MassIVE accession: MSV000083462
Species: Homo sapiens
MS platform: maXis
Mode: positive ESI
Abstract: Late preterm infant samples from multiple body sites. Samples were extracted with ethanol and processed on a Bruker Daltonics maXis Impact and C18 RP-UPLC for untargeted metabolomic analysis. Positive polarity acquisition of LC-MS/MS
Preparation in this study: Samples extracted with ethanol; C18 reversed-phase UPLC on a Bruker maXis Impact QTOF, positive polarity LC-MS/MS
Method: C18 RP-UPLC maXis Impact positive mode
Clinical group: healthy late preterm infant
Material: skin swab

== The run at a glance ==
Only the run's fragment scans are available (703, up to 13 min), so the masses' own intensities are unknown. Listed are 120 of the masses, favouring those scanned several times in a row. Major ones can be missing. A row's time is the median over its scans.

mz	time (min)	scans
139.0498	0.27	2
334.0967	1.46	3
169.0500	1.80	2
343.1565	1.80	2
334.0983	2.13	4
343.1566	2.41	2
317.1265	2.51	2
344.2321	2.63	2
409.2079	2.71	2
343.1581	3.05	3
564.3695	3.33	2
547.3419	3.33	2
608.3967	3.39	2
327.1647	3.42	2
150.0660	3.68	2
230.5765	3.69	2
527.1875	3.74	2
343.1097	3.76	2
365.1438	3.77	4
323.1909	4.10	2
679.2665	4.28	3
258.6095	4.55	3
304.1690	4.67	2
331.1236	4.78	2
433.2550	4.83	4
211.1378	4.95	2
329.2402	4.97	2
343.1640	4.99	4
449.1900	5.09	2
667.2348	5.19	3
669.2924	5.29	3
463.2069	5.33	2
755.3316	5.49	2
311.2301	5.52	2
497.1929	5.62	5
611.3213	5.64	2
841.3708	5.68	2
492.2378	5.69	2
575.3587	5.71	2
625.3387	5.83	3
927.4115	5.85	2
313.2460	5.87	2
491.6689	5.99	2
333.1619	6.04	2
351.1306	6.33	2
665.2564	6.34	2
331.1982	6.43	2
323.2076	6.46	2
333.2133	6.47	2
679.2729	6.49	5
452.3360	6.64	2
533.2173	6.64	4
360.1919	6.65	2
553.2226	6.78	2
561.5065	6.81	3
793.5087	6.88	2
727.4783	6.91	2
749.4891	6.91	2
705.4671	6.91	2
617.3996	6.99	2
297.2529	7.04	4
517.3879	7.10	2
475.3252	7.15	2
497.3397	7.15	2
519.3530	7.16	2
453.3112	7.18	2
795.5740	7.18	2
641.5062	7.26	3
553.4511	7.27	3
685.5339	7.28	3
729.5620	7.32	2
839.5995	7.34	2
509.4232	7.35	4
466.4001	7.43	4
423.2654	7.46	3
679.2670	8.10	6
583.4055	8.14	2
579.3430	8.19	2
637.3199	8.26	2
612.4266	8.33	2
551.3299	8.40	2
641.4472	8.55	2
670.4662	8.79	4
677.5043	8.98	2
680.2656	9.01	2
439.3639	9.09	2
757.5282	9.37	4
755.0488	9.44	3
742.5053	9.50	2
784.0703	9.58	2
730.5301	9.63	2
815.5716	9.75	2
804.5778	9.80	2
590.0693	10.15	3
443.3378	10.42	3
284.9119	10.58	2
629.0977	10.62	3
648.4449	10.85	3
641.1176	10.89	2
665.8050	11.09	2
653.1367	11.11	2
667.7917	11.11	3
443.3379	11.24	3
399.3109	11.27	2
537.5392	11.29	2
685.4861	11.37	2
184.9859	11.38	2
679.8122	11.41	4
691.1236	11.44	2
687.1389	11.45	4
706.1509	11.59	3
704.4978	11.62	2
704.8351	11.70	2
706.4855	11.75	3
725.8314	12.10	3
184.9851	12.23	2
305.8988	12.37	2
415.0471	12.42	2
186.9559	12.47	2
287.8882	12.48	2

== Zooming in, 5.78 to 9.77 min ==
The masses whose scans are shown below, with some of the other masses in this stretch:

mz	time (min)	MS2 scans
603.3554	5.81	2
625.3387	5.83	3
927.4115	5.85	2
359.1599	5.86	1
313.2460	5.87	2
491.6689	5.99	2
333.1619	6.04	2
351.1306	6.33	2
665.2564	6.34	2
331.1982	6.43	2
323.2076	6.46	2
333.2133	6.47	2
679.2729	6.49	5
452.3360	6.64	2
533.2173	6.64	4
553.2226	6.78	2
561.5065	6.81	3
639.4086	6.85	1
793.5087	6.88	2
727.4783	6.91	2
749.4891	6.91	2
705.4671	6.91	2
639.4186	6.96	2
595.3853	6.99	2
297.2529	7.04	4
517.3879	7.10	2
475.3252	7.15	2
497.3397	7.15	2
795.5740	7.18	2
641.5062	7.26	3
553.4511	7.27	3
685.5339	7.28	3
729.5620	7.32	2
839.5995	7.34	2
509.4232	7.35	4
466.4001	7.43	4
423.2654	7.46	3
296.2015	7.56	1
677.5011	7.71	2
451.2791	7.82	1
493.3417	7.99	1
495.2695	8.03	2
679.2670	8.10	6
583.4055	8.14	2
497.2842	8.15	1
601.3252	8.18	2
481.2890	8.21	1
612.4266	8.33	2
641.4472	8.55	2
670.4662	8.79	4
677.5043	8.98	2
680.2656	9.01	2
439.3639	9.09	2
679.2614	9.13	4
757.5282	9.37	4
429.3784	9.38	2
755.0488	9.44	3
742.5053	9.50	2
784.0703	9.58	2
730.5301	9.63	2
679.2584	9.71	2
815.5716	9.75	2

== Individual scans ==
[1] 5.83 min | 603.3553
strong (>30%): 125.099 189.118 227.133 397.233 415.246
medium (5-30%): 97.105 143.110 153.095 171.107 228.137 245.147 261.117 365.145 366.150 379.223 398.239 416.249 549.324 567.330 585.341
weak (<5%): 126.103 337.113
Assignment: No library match. No formula scored well. Precursor loses H2O to 585.341, 2 H2O to 567.330.

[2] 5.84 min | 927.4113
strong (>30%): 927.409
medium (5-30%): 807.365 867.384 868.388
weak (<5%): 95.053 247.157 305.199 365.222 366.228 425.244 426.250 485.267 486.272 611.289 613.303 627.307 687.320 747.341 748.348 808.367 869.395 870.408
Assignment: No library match. No formula scored well. Precursor loses C2H4O2 to 867.384, C6H12O6 to 747.341.

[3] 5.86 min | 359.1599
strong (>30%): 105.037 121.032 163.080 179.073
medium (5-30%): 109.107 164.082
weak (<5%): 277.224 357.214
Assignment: Best ion formula, uncertain: C24H23O3+. May be an in-source fragment. Some main peaks are unassigned, so the spectrum may be mixed.

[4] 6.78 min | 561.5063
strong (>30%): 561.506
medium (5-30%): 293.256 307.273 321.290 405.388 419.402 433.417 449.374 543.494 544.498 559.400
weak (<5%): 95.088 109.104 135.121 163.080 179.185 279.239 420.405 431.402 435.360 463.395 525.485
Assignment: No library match. No formula scored well. Precursor loses H2O to 543.494, 2 H2O to 525.485.

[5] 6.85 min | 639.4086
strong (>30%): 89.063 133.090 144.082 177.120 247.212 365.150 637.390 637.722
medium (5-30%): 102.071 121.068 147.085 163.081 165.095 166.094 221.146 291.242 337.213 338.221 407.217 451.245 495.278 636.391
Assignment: Best ion formula, uncertain: C33H60NaO10+. This scan alone may not settle the call.

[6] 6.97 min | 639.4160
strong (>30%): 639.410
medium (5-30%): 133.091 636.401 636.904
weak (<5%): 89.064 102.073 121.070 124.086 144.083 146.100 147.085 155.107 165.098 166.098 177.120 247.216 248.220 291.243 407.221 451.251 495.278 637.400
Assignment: Best ion formula, uncertain: C33H60NaO10+. This scan alone may not settle the call.

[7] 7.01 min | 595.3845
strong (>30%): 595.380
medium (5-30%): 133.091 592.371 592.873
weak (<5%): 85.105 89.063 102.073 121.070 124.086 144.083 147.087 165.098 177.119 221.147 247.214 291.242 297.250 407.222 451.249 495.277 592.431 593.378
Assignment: Best ion formula, uncertain: C31H56NaO9+. This scan alone may not settle the call.

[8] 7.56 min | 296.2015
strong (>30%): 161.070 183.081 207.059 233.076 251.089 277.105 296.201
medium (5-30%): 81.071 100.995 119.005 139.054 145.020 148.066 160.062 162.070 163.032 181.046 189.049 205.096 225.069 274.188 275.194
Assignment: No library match. No formula scored well. By mass alone: 81.071 C6H9+.

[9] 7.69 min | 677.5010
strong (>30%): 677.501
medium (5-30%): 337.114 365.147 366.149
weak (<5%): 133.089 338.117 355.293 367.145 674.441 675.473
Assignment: Best ion formula, uncertain: C40H69O8+. This ion alone may not settle the call.

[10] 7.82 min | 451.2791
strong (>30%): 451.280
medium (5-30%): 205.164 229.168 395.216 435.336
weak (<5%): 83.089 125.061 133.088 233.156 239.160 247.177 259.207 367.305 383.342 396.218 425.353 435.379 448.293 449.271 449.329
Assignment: Best ion formula, uncertain: C27H40NaO4+. This ion alone may not settle the call.

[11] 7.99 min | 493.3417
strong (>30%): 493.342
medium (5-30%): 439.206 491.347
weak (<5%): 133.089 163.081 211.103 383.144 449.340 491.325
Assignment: Best ion formula, uncertain: C29H46N2NaO3+. This ion alone may not settle the call.

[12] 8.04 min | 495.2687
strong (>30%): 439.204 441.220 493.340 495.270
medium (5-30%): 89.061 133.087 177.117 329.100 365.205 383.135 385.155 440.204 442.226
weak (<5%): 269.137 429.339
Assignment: Best ion formula, uncertain: C30H40O4P+. This scan alone may not settle the call.

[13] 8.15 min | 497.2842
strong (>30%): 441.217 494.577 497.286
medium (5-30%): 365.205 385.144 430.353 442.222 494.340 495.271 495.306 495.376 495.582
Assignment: Best ion formula, uncertain: C24H41N4O5S+. This scan alone may not settle the call.

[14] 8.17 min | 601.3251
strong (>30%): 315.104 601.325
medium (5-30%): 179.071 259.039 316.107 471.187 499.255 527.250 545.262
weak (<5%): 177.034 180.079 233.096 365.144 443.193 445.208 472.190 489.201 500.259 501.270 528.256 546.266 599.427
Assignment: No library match. Ranked ion formulas (unconfirmed): C30H49O12+ 0.09. Precursor loses C4H8 to 545.262.

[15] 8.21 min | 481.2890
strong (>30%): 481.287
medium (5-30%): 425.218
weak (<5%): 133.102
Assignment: Best ion formula, uncertain: C32H37N2O2+. This scan alone may not settle the call.

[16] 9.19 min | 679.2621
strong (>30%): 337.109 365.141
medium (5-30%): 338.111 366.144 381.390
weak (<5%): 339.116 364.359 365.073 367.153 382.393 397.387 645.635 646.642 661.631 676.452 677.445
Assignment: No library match. Ranked ion formulas (unconfirmed): C33H43O15+ 0.39.

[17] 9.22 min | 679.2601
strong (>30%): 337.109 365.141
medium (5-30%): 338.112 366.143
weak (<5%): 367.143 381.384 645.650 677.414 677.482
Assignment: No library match. Ranked ion formulas (unconfirmed): C33H43O15+ 0.42; C31H44NaO15+ 0.09.

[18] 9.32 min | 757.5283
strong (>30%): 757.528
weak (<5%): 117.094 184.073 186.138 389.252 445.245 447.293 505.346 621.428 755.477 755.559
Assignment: Best ion formula, uncertain: C42H75N2NaO6P+. This ion alone may not settle the call. Estimated probability 0.81.

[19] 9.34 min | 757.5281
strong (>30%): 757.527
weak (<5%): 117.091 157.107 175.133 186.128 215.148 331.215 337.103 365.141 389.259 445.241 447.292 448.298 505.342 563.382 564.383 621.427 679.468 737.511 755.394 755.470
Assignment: Best ion formula, uncertain: C42H75N2NaO6P+. This ion alone may not settle the call.

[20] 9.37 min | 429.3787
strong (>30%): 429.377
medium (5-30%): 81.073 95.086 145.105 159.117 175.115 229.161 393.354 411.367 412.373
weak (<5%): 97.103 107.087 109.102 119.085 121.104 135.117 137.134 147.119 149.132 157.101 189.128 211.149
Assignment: Tentatively CCC(CCC(C)C1CCC2C3C(=O)C=C4CC(O)CCC4(C)C3CCC12C)C(C)C or a related isomer (C29H48O2, [M+H]+). Estimated probability 0.51.
Candidates for C29H48O2 [M+H]+, with the chance of each: CCC(CCC(C)C1CCC2C3C(=O)C=C4CC(O)CCC4(C)C3CCC12C)C(C)C, p=0.35 | CCC(CCC(C)C1CCC2C3C(C=O)=C4CC(O)CCC4(C)C3CCC12C)C(C)C, p=0.07 | Stigmastane-3,6-dione, CCC(CCC(C)C1CCC2C3CC(=O)C4CC(=O)CCC4(C)C3CCC12C)C(C)C, p=0.05 | none of these, p=0.53
Fragment ions: 429.377 precursor | 411.367 C29H47O+ (loss of H2O) | 393.354 C29H45+ (loss of 2 H2O) | 229.161 C16H21O+ | 211.149 C16H19+ | 189.128 C13H17O+ | 159.117 C12H15+ | 157.101 C12H13+ | 149.132 C11H17+ | 147.119 C11H15+ | 137.134 C10H17+ | 135.117 C10H15+ | 119.085 C9H11+ | 109.102 C8H13+ | 107.087 C8H11+ | 97.103 C7H13+ | 95.086 C7H11+

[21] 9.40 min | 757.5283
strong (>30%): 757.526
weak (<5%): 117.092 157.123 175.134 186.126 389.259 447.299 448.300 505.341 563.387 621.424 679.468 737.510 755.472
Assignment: Best ion formula, uncertain: C42H75N2NaO6P+. This ion alone may not settle the call. Estimated probability 0.87.
Fragment ions: 757.526 precursor | 186.126 C11H17NNa+ | 175.134 C9H19O3+ | 157.123 C9H17O2+ | 117.092 C6H13O2+

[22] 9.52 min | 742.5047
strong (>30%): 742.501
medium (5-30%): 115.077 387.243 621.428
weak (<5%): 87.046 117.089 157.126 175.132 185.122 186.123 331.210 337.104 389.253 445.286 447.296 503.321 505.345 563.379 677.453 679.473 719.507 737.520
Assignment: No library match. Ranked ion formulas (unconfirmed): C47H68NO6+ 0.12. By mass alone: 87.046 C4H7O2+.

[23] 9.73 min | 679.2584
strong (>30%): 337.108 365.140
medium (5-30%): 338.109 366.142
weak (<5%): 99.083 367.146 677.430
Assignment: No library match. Ranked ion formulas (unconfirmed): C33H43O15+ 0.34.

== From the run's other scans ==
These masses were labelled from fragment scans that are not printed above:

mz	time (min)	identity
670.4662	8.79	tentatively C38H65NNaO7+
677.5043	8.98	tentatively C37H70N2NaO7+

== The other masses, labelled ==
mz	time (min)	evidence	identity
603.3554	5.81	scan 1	unassigned
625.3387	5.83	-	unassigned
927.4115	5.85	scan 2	unassigned
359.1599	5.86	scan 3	tentatively C24H23O3+ (the spectrum may be mixed)
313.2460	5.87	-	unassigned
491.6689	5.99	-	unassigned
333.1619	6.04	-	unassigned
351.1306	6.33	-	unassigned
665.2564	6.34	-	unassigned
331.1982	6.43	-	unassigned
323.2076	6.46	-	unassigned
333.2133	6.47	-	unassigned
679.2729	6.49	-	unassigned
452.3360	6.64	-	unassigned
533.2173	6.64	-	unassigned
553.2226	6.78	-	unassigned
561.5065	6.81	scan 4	unassigned
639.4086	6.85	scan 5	tentatively C33H60NaO10+
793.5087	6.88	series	probably an ethoxylated polymer, in a series 44.026 Da apart in neutral mass
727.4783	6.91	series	probably an ethoxylated polymer, in a series 44.026 Da apart in neutral mass
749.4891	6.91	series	probably an ethoxylated polymer, in a series 44.026 Da apart in neutral mass
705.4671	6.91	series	probably an ethoxylated polymer, in a series 44.026 Da apart in neutral mass
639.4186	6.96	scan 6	tentatively C33H60NaO10+
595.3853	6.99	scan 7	tentatively C31H56NaO9+
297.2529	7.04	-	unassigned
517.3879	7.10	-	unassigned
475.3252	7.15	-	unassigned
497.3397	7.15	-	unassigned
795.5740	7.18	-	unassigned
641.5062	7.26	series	probably an ethoxylated polymer, in a series 44.026 Da apart in neutral mass
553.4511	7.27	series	probably an ethoxylated polymer, in a series 44.026 Da apart in neutral mass
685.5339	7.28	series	probably an ethoxylated polymer, in a series 44.026 Da apart in neutral mass
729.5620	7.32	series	probably an ethoxylated polymer, in a series 44.026 Da apart in neutral mass
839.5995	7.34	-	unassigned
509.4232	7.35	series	probably an ethoxylated polymer, in a series 44.026 Da apart in neutral mass
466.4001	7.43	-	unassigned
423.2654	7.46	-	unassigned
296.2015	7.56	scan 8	unassigned
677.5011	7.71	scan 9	tentatively C40H69O8+
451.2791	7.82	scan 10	tentatively C27H40NaO4+
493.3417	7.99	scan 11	tentatively C29H46N2NaO3+
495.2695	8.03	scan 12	tentatively C30H40O4P+
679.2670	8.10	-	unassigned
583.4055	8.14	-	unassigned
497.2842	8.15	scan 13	tentatively C24H41N4O5S+
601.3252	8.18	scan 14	unassigned
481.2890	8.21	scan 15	tentatively C32H37N2O2+
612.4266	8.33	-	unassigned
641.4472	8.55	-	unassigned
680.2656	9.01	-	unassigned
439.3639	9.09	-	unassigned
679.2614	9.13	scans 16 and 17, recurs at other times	unassigned (perhaps background, or a peak's tail)
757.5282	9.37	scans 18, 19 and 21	tentatively C42H75N2NaO6P+
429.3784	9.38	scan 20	tentatively CCC(CCC(C)C1CCC2C3C(=O)C=C4CC(O)CCC4(C)C3CCC12C)C(C)C or an isomer, C29H48O2 [M+H]+
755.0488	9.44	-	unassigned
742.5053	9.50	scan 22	unassigned
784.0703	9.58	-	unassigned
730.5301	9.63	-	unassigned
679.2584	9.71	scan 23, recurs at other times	unassigned (perhaps background, or a peak's tail)
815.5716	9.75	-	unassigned